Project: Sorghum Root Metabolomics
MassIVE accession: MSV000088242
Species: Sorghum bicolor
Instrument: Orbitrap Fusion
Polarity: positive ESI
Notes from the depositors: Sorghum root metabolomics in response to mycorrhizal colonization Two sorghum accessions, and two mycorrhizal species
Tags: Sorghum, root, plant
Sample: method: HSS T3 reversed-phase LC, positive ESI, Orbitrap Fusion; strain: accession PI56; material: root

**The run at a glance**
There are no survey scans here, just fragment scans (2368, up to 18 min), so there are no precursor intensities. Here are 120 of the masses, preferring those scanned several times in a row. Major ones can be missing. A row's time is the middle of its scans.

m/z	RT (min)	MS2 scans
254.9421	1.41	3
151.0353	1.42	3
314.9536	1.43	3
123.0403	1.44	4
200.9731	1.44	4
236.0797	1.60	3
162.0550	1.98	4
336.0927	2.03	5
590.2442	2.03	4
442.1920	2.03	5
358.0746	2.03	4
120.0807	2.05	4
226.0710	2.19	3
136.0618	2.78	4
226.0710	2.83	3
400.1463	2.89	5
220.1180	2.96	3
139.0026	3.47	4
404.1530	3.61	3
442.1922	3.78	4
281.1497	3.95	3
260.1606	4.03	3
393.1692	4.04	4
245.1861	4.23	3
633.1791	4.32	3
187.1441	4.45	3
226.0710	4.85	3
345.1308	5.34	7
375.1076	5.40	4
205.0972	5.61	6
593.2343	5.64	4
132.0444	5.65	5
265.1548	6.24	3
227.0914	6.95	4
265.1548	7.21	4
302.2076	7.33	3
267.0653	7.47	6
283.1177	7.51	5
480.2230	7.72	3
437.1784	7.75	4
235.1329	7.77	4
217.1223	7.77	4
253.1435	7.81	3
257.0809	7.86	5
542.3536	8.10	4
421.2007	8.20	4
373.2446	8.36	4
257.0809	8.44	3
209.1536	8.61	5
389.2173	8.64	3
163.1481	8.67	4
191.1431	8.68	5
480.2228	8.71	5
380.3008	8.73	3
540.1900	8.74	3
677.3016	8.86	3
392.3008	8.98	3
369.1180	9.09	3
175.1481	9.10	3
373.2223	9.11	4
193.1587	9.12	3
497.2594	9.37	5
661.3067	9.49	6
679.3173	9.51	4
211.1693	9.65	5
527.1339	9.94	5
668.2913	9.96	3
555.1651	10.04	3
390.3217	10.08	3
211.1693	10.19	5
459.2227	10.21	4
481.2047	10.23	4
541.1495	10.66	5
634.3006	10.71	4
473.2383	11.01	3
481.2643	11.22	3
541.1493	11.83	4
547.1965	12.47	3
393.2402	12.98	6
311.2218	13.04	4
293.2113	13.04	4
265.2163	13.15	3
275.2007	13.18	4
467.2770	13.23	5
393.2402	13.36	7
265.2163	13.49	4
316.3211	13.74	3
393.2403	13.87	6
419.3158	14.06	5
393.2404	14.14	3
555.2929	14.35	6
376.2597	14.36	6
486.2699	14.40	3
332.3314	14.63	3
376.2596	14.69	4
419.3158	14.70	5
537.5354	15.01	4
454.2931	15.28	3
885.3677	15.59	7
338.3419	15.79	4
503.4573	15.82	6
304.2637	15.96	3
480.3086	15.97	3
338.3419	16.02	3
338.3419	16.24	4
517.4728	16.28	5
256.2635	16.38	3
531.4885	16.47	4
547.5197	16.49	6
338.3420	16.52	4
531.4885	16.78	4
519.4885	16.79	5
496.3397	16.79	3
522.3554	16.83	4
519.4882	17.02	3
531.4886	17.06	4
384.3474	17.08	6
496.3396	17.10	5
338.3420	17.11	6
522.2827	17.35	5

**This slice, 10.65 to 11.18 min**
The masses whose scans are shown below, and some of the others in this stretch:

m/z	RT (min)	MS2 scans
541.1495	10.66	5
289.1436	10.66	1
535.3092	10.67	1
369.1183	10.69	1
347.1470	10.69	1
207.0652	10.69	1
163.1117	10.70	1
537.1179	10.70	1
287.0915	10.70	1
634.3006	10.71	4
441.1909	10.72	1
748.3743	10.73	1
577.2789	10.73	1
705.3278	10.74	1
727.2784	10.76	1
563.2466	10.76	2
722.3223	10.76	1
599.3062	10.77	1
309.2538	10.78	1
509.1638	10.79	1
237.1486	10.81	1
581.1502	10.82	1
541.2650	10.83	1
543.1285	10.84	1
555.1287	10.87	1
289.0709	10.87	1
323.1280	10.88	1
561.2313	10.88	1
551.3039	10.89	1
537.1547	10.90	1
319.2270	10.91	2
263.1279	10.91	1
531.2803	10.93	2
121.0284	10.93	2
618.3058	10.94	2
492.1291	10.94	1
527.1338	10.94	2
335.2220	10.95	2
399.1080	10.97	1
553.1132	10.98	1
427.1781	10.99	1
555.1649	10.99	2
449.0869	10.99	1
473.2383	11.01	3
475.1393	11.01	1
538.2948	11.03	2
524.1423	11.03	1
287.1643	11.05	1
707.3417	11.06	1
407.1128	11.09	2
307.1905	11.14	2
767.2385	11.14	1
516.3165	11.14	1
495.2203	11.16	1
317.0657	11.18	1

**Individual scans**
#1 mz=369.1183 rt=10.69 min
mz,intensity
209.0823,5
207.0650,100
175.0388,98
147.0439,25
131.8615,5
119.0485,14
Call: The ion is C17H21O9+. Estimated probability 1.00. Likely class: Cinnamic acids and derivatives.
Assigned peaks: 119.0485 C8H7O+; 147.0439 C9H7O2+; 175.0388 C10H7O3+; 207.0650 C11H11O4+

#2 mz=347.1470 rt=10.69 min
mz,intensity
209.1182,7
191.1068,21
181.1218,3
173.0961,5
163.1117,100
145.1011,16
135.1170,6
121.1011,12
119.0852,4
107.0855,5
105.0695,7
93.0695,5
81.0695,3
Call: Small ions: 163.1117 C11H15O+, 145.1011 C11H13+, 121.1011 C9H13+, 107.0855 C8H11+, 105.0695 C8H9+, 93.0695 C7H9+. Formula: undetermined. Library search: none.

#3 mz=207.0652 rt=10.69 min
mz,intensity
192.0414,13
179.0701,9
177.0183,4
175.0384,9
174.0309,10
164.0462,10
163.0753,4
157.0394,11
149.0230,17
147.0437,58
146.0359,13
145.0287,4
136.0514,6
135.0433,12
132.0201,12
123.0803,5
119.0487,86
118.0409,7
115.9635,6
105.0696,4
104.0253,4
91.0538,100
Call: The ion is C11H11O4+. Estimated probability 1.00. Likely class: Cinnamic acids and derivatives.
Assigned peaks: 91.0538 C7H7+; 105.0696 C8H9+; 119.0487 C8H7O+ (loss of C3H4O3); 123.0803 C8H11O+ (loss of C3O3); 135.0433 C8H7O2+ (loss of C3H4O2); 146.0359 C9H6O2+•; 147.0437 C9H7O2+ (loss of C2H4O2); 149.0230 C8H5O3+ (loss of C3H6O); 164.0462 C9H8O3+•; 175.0384 C10H7O3+ (loss of CH4O); 177.0183 C9H5O4+ (loss of C2H6); 179.0701 C10H11O3+ (loss of CO); 192.0414 C10H8O4+•

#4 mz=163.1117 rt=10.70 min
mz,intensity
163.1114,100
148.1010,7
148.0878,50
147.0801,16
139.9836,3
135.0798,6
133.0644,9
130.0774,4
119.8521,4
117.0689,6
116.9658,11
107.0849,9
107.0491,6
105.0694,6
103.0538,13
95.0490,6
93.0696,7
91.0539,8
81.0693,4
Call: The ion is C11H15O+. Estimated probability 1.00.
Assigned peaks: 81.0693 C6H9+ (loss of C5H6O); 91.0539 C7H7+ (loss of C4H8O); 93.0696 C7H9+ (loss of C4H6O); 95.0490 C6H7O+ (loss of C5H8); 103.0538 C8H7+ (loss of C3H8O); 105.0694 C8H9+ (loss of C3H6O); 107.0491 C7H7O+ (loss of C4H8); 107.0849 C8H11+ (loss of C3H4O); 117.0689 C9H9+ (loss of C2H6O); 133.0644 C9H9O+ (loss of C2H6); 135.0798 C9H11O+ (loss of C2H4); 147.0801 C10H11O+ (loss of CH4); 148.0878 C10H12O+•; 163.1114 precursor

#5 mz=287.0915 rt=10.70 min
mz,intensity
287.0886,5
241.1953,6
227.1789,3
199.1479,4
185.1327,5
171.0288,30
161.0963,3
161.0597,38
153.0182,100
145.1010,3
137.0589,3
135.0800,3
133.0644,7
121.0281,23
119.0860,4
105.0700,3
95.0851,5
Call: [M+H]+ of C16H14O5. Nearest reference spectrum isosakuranetin, COc1ccc(C2CC(=O)c3c(O)cc(O)cc3O2)cc1; the fit is partial, so an isomer is as likely.
Assigned peaks: 133.0644 C9H9O+; 135.0800 C9H11O+; 137.0589 C8H9O2+; 153.0182 C7H5O4+; 161.0597 C10H9O2+; 171.0288 C7H7O5+; 287.0886 precursor

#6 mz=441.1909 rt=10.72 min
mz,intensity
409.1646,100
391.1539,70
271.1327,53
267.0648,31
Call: C25H29O7+; most likely C25H28O7 as [M+H]+. No structure assigned. Estimated probability 0.90.
Assigned peaks: 267.0648 C16H11O4+; 271.1327 C17H19O3+; 391.1539 C24H23O5+; 409.1646 C24H25O6+ (loss of CH4O)

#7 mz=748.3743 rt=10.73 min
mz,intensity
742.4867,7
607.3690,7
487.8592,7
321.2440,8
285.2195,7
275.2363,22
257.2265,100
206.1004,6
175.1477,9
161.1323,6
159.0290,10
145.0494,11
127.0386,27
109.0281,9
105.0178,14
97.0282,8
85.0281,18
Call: C35H58NO16+; most likely C35H54O16 as [M+NH4]+. No structure assigned. Estimated probability 0.96.
Assigned peaks: 85.0281 C4H5O2+; 97.0282 C5H5O2+; 105.0178 C3H5O4+; 109.0281 C6H5O2+; 127.0386 C6H7O3+; 145.0494 C6H9O4+; 159.0290 C6H7O5+; 161.1323 C12H17+; 175.1477 C13H19+; 257.2265 C19H29+; 275.2363 C19H31O+; 285.2195 C20H29O+

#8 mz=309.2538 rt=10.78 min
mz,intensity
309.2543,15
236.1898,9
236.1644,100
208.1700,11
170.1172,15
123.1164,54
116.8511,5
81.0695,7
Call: C18H33N2O2+; most likely C18H32N2O2 as [M+H]+. No structure assigned. Estimated probability 0.97.
Assigned peaks: 81.0695 C6H9+; 123.1164 C9H15+; 170.1172 C9H16NO2+; 236.1644 C14H22NO2+ (loss of C4H11N); 309.2543 precursor

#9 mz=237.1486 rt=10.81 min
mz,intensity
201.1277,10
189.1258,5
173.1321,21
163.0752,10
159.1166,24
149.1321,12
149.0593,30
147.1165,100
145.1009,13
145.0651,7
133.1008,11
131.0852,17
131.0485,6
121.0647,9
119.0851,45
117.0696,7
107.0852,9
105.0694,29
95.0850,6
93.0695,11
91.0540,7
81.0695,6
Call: C14H21O3+; most likely C14H20O3 as [M+H]+. No structure assigned. Estimated probability 0.91.
Assigned peaks: 81.0695 C6H9+; 91.0540 C7H7+; 93.0695 C7H9+; 95.0850 C7H11+; 105.0694 C8H9+; 107.0852 C8H11+; 117.0696 C9H9+; 119.0851 C9H11+; 121.0647 C8H9O+; 131.0852 C10H11+; 133.1008 C10H13+; 145.1009 C11H13+ (loss of C3H8O3); 147.1165 C11H15+ (loss of C3H6O3); 149.0593 C9H9O2+ (loss of C5H12O); 149.1321 C11H17+ (loss of C3H4O3); 159.1166 C12H15+ (loss of C2H6O3); 163.0752 C10H11O2+ (loss of C4H10O); 173.1321 C13H17+ (loss of CH2O2 + H2O); 189.1258 C13H17O+ (loss of CH4O2); 201.1277 C14H17O+ (loss of 2 H2O)

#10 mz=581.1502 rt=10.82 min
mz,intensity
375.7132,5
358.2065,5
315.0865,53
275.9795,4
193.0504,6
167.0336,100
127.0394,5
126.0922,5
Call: The ion is C26H29O15+. Estimated probability 0.96.
Assigned peaks: 127.0394 C6H7O3+; 167.0336 C8H7O4+

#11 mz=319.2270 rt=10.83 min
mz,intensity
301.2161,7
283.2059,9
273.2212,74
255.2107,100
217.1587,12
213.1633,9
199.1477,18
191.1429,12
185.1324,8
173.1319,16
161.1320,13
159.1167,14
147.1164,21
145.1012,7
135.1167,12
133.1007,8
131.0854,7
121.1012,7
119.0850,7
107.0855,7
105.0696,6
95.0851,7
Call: The ion is C20H31O3+. Estimated probability 1.00.
Assigned peaks: 95.0851 C7H11+; 105.0696 C8H9+; 107.0855 C8H11+; 119.0850 C9H11+; 121.1012 C9H13+; 131.0854 C10H11+; 133.1007 C10H13+; 135.1167 C10H15+; 145.1012 C11H13+; 147.1164 C11H15+; 159.1167 C12H15+; 161.1320 C12H17+; 173.1319 C13H17+; 185.1324 C14H17+; 191.1429 C13H19O+; 199.1477 C15H19+; 213.1633 C16H21+; 217.1587 C15H21O+; 255.2107 C19H27+ (loss of CH2O2 + H2O); 273.2212 C19H29O+ (loss of CH2O2); 301.2161 C20H29O2+ (loss of H2O)

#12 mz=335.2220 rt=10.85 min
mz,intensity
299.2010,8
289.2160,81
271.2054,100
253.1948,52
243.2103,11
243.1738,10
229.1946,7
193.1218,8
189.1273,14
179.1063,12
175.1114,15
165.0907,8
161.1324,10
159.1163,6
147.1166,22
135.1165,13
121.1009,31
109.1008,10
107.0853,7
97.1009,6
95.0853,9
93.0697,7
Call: The ion is C20H31O4+. Estimated probability 1.00.
Assigned peaks: 93.0697 C7H9+; 95.0853 C7H11+; 97.1009 C7H13+; 107.0853 C8H11+; 109.1008 C8H13+; 121.1009 C9H13+; 135.1165 C10H15+; 147.1166 C11H15+; 159.1163 C12H15+; 161.1324 C12H17+; 165.0907 C10H13O2+; 175.1114 C12H15O+; 179.1063 C11H15O2+; 189.1273 C13H17O+; 193.1218 C12H17O2+; 229.1946 C17H25+; 243.1738 C17H23O+ (loss of C3H8O3); 243.2103 C18H27+ (loss of C2H4O4); 253.1948 C19H25+; 271.2054 C19H27O+ (loss of CH2O2 + H2O); 289.2160 C19H29O2+ (loss of CH2O2)

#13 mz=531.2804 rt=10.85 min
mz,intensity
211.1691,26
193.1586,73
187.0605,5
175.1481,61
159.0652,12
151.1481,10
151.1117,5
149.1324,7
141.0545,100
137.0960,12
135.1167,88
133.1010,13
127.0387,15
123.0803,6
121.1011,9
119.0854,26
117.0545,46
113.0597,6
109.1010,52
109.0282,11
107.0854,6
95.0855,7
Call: The ion is C26H43O11+. Estimated probability 0.99.
Assigned peaks: 95.0855 C7H11+; 107.0854 C8H11+; 109.0282 C6H5O2+; 109.1010 C8H13+; 113.0597 C6H9O2+; 117.0545 C5H9O3+; 119.0854 C9H11+; 121.1011 C9H13+; 123.0803 C8H11O+; 127.0387 C6H7O3+; 133.1010 C10H13+; 135.1167 C10H15+; 137.0960 C9H13O+; 141.0545 C7H9O3+; 149.1324 C11H17+; 151.1117 C10H15O+; 151.1481 C11H19+; 159.0652 C7H11O4+; 175.1481 C13H19+; 187.0605 C8H11O5+; 193.1586 C13H21O+; 211.1691 C13H23O2+

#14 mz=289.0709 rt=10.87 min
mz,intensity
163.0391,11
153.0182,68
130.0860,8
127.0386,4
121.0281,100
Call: C15H13O6+; most likely C15H12O6 as [M+H]+. No structure assigned. Estimated probability 0.99.
Assigned peaks: 121.0281 C7H5O2+; 153.0182 C7H5O4+; 163.0391 C9H7O3+
Candidates for C15H12O6 [M+H]+, with the chance of each: 2,4,4',6-tetrahydroxydibenzoylmethane, O=C(CC(=O)c1c(O)cc(O)cc1O)c1ccc(O)cc1 (0.14); O=C1C=C(O)C2=C(O)CC(O)(c3ccc(O)cc3)OC2=C1 (0.14); not listed (0.72)

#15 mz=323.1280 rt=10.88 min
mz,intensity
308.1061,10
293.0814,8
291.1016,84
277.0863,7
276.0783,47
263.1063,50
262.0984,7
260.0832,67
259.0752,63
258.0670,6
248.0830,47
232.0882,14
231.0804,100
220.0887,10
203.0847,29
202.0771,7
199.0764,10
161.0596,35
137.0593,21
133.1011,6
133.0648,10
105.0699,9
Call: The ion is C20H19O4+. Estimated probability 1.00.
Assigned peaks: 105.0699 C8H9+; 133.0648 C9H9O+; 133.1011 C10H13+; 137.0593 C8H9O2+; 161.0596 C10H9O2+; 203.0847 C16H11+; 231.0804 C17H11O+ (loss of C3H8O3); 232.0882 C17H12O+•; 248.0830 C17H12O2+•; 259.0752 C18H11O2+; 260.0832 C18H12O2+•; 263.1063 C18H15O2+ (loss of C2H4O2); 291.1016 C19H15O3+ (loss of CH4O)

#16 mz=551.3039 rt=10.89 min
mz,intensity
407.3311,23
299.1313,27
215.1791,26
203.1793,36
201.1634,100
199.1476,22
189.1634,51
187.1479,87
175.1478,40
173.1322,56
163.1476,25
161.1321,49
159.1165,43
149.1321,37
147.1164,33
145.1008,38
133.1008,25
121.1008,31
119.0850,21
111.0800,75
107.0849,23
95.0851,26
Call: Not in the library, but it fragments like a known compound (C=C(C)C1CCC2(C(=O)O)CCC3(C)C(CCC4C5(C)CCC(=O)C(C)(C)C5C(O)CC43C)C12) offset by +79.9568 = +O3S. That gives C30H46O7S ([M+H]+). Treat the relationship as a lead only.
Assigned peaks: 95.0851 C7H11+; 107.0849 C8H11+; 119.0850 C9H11+; 121.1008 C9H13+; 133.1008 C10H13+; 145.1008 C11H13+; 147.1164 C11H15+; 149.1321 C11H17+; 159.1165 C12H15+; 161.1321 C12H17+; 163.1476 C12H19+; 173.1322 C13H17+; 175.1478 C13H19+; 187.1479 C14H19+; 189.1634 C14H21+; 199.1476 C15H19+; 201.1634 C15H21+; 203.1793 C15H23+; 215.1791 C16H23+; 299.1313 C15H23O4S+

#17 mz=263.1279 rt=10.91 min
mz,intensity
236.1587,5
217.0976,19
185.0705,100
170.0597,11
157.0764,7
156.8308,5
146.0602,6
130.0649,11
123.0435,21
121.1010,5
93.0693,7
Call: Small ions: 130.0649 C9H8N+, 123.0435 C7H7O2+, 121.1010 C9H13+, 93.0693 C7H9+. Formula: undetermined. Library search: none.

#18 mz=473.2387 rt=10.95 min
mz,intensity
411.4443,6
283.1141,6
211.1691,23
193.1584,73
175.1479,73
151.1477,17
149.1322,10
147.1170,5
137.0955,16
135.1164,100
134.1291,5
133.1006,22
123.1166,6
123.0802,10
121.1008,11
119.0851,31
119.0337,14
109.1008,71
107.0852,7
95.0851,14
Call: The ion is C23H37O10+. Estimated probability 0.99. Likely class: Fatty Acyls.
Assigned peaks: 95.0851 C7H11+; 107.0852 C8H11+; 109.1008 C8H13+; 119.0337 C4H7O4+; 119.0851 C9H11+; 121.1008 C9H13+; 123.0802 C8H11O+; 123.1166 C9H15+; 133.1006 C10H13+; 135.1164 C10H15+; 137.0955 C9H13O+; 147.1170 C11H15+; 149.1322 C11H17+; 151.1477 C11H19+; 175.1479 C13H19+; 193.1584 C13H21O+; 211.1691 C13H23O2+

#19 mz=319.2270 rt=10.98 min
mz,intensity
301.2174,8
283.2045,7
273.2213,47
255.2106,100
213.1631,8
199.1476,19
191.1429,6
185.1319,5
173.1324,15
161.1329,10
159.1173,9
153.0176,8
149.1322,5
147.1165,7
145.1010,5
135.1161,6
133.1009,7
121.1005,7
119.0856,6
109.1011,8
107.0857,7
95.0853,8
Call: C20H31O3+; most likely C20H30O3 as [M+H]+. No structure assigned. Estimated probability 0.75.
Assigned peaks: 95.0853 C7H11+; 107.0857 C8H11+; 109.1011 C8H13+; 119.0856 C9H11+; 121.1005 C9H13+; 133.1009 C10H13+; 135.1161 C10H15+; 145.1010 C11H13+; 147.1165 C11H15+; 149.1322 C11H17+; 159.1173 C12H15+; 161.1329 C12H17+; 173.1324 C13H17+; 185.1319 C14H17+; 191.1429 C13H19O+; 199.1476 C15H19+; 213.1631 C16H21+; 255.2106 C19H27+ (loss of CH2O2 + H2O); 273.2213 C19H29O+ (loss of CH2O2); 283.2045 C20H27O+ (loss of 2 H2O)
Candidates for C20H30O3 [M+H]+, with the chance of each: Isosteviol, CC12CCC3C(CCC4C(C)(C(=O)O)CCCC34C)(CC1=O)C2 (0.12); Steviol, C=C1CC23CCC4C(C)(C(=O)O)CCCC4(C)C2CCC1(O)C3 (0.04); not listed (0.84)

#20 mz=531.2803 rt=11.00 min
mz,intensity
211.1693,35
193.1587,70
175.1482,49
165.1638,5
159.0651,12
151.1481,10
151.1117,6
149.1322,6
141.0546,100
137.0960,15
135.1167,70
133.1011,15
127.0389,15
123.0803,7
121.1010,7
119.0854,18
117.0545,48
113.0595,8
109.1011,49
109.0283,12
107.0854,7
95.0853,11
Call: The ion is C26H43O11+. Estimated probability 0.99.
Assigned peaks: 95.0853 C7H11+; 107.0854 C8H11+; 109.0283 C6H5O2+; 109.1011 C8H13+; 113.0595 C6H9O2+; 117.0545 C5H9O3+; 119.0854 C9H11+; 121.1010 C9H13+; 123.0803 C8H11O+; 127.0389 C6H7O3+; 133.1011 C10H13+; 135.1167 C10H15+; 137.0960 C9H13O+; 141.0546 C7H9O3+; 149.1322 C11H17+; 151.1117 C10H15O+; 151.1481 C11H19+; 159.0651 C7H11O4+; 165.1638 C12H21+; 175.1482 C13H19+; 193.1587 C13H21O+; 211.1693 C13H23O2+

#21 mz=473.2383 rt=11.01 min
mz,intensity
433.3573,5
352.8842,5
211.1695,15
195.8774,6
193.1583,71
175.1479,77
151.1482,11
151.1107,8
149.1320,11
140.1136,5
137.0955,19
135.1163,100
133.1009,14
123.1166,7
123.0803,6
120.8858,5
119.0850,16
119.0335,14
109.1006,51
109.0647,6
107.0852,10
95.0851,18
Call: The ion is C23H37O10+. Estimated probability 0.99.
Assigned peaks: 95.0851 C7H11+; 107.0852 C8H11+; 109.0647 C7H9O+; 109.1006 C8H13+; 119.0335 C4H7O4+; 119.0850 C9H11+; 123.0803 C8H11O+; 123.1166 C9H15+; 133.1009 C10H13+; 135.1163 C10H15+; 137.0955 C9H13O+; 149.1320 C11H17+; 151.1107 C10H15O+; 151.1482 C11H19+; 175.1479 C13H19+; 193.1583 C13H21O+; 211.1695 C13H23O2+

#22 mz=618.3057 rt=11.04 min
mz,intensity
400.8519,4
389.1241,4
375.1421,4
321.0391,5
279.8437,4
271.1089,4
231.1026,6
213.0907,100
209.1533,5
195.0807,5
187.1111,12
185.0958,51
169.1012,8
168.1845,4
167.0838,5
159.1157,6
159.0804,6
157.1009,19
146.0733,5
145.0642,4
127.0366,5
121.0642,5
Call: The ion is C28H48N3O10S+. This ion alone may not settle the call. Estimated probability 0.91.
Assigned peaks: 121.0642 C8H9O+; 145.0642 C10H9O+; 146.0733 C5H12N3S+; 157.1009 C12H13+; 159.0804 C11H11O+; 159.1157 C12H15+; 167.0838 C5H15N2O2S+; 169.1012 C13H13+; 185.0958 C13H13O+; 187.1111 C13H15O+; 195.0807 C14H11O+; 209.1533 C13H21O2+; 375.1421 C12H27N2O9S+

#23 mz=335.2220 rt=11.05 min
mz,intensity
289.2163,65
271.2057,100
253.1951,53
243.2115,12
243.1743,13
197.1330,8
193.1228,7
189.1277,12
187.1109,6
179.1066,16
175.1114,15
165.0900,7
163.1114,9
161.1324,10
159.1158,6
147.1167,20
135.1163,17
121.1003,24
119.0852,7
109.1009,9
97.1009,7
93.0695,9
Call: C20H31O4+; most likely C20H30O4 as [M+H]+. No structure assigned. Estimated probability 0.90.
Assigned peaks: 93.0695 C7H9+; 97.1009 C7H13+; 109.1009 C8H13+; 119.0852 C9H11+; 121.1003 C9H13+; 135.1163 C10H15+; 147.1167 C11H15+; 159.1158 C12H15+; 161.1324 C12H17+; 163.1114 C11H15O+; 165.0900 C10H13O2+; 175.1114 C12H15O+; 179.1066 C11H15O2+; 187.1109 C13H15O+; 189.1277 C13H17O+; 243.1743 C17H23O+ (loss of C3H8O3); 253.1951 C19H25+; 271.2057 C19H27O+ (loss of CH2O2 + H2O); 289.2163 C19H29O2+ (loss of CH2O2)
Candidates for C20H30O4 [M+H]+, with the chance of each: C=CC1(C)CC(O)C2(CCC3C(C)(C(=O)O)CCCC3(C)C2=O)C1 (0.11); 8alpha-8-Hydroxy-12-oxo-13-abieten-18-oic acid, CC(C)C1=CC2(O)CCC3C(C)(C(=O)O)CCCC3(C)C2CC1=O (0.05); CC1C(=O)C23CCC4C(C)(C(=O)O)CCCC4(C)C2(O)CCC1C3 (0.04); not listed (0.80)

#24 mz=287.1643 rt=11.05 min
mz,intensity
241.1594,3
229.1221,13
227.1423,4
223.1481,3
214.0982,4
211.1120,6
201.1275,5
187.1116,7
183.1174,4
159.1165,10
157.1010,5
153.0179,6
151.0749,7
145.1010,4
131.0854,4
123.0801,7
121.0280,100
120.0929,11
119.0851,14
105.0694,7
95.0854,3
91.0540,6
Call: The ion is C18H23O3+. Estimated probability 0.99.
Assigned peaks: 91.0540 C7H7+; 105.0694 C8H9+; 119.0851 C9H11+; 120.0929 C9H12+•; 121.0280 C7H5O2+; 123.0801 C8H11O+; 131.0854 C10H11+; 151.0749 C9H11O2+; 157.1010 C12H13+; 159.1165 C12H15+; 187.1116 C13H15O+; 201.1275 C14H17O+ (loss of C4H6O2); 211.1120 C15H15O+ (loss of C3H8O2); 229.1221 C15H17O2+ (loss of C3H6O)

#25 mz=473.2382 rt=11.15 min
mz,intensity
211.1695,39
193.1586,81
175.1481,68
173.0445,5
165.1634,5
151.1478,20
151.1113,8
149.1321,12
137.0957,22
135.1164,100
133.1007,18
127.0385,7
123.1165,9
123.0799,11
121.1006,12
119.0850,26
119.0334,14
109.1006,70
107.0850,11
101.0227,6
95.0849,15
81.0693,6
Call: The ion is C23H37O10+. Estimated probability 0.99.
Assigned peaks: 81.0693 C6H9+; 95.0849 C7H11+; 101.0227 C4H5O3+; 107.0850 C8H11+; 109.1006 C8H13+; 119.0334 C4H7O4+; 119.0850 C9H11+; 121.1006 C9H13+; 123.0799 C8H11O+; 123.1165 C9H15+; 127.0385 C6H7O3+; 133.1007 C10H13+; 135.1164 C10H15+; 137.0957 C9H13O+; 149.1321 C11H17+; 151.1113 C10H15O+; 151.1478 C11H19+; 165.1634 C12H21+; 173.0445 C7H9O5+; 175.1481 C13H19+; 193.1586 C13H21O+; 211.1695 C13H23O2+

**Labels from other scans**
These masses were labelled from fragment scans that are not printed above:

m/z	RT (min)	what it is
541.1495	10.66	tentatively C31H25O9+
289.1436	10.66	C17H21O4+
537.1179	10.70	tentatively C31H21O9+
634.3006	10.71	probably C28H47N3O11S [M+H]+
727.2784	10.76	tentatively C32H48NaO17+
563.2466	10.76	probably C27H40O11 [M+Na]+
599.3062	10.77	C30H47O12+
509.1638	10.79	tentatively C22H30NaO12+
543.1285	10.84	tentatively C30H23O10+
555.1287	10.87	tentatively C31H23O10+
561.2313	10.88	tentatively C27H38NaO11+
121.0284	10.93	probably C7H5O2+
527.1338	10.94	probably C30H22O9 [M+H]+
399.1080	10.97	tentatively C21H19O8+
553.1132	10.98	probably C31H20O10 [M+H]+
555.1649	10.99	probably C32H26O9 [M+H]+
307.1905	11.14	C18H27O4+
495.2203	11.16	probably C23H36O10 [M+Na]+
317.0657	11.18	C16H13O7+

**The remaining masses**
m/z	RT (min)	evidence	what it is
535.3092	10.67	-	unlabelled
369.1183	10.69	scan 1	C17H21O9+
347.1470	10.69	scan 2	unlabelled
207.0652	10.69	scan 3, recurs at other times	C11H11O4+ (perhaps background, or a peak's tail)
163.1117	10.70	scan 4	C11H15O+
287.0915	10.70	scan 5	tentatively isosakuranetin or an isomer, C16H14O5 [M+H]+
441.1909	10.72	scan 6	probably C25H28O7 [M+H]+
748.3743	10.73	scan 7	probably C35H54O16 [M+NH4]+
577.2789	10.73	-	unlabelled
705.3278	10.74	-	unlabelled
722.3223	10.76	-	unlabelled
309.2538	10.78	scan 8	probably C18H32N2O2 [M+H]+
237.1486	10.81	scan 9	probably C14H20O3 [M+H]+
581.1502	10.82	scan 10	C26H29O15+
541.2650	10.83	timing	probably [M+H]+ of the molecule that gives 563.2466 (C27H40O11)
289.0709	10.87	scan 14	probably C15H12O6 [M+H]+
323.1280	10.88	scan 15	C20H19O4+
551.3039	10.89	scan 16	probably C30H46O7S [M+H]+
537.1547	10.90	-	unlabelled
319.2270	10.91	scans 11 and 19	probably C20H30O3 [M+H]+
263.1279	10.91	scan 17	unlabelled
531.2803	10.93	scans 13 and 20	C26H43O11+
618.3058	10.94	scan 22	probably C28H48N3O10S+
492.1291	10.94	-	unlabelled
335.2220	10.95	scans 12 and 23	probably C20H30O4 [M+H]+
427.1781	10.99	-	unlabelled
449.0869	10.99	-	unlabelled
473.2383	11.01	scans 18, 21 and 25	C23H37O10+
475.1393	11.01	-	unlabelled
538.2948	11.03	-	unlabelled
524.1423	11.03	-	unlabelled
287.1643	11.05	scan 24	C18H23O3+
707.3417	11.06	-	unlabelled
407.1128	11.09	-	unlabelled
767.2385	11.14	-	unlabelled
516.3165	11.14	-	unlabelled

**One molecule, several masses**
- At 10.76 min, 2 masses probably come from one molecule, C27H40O11: 563.2466 [M+Na]+ and 541.2650 [M+H]+.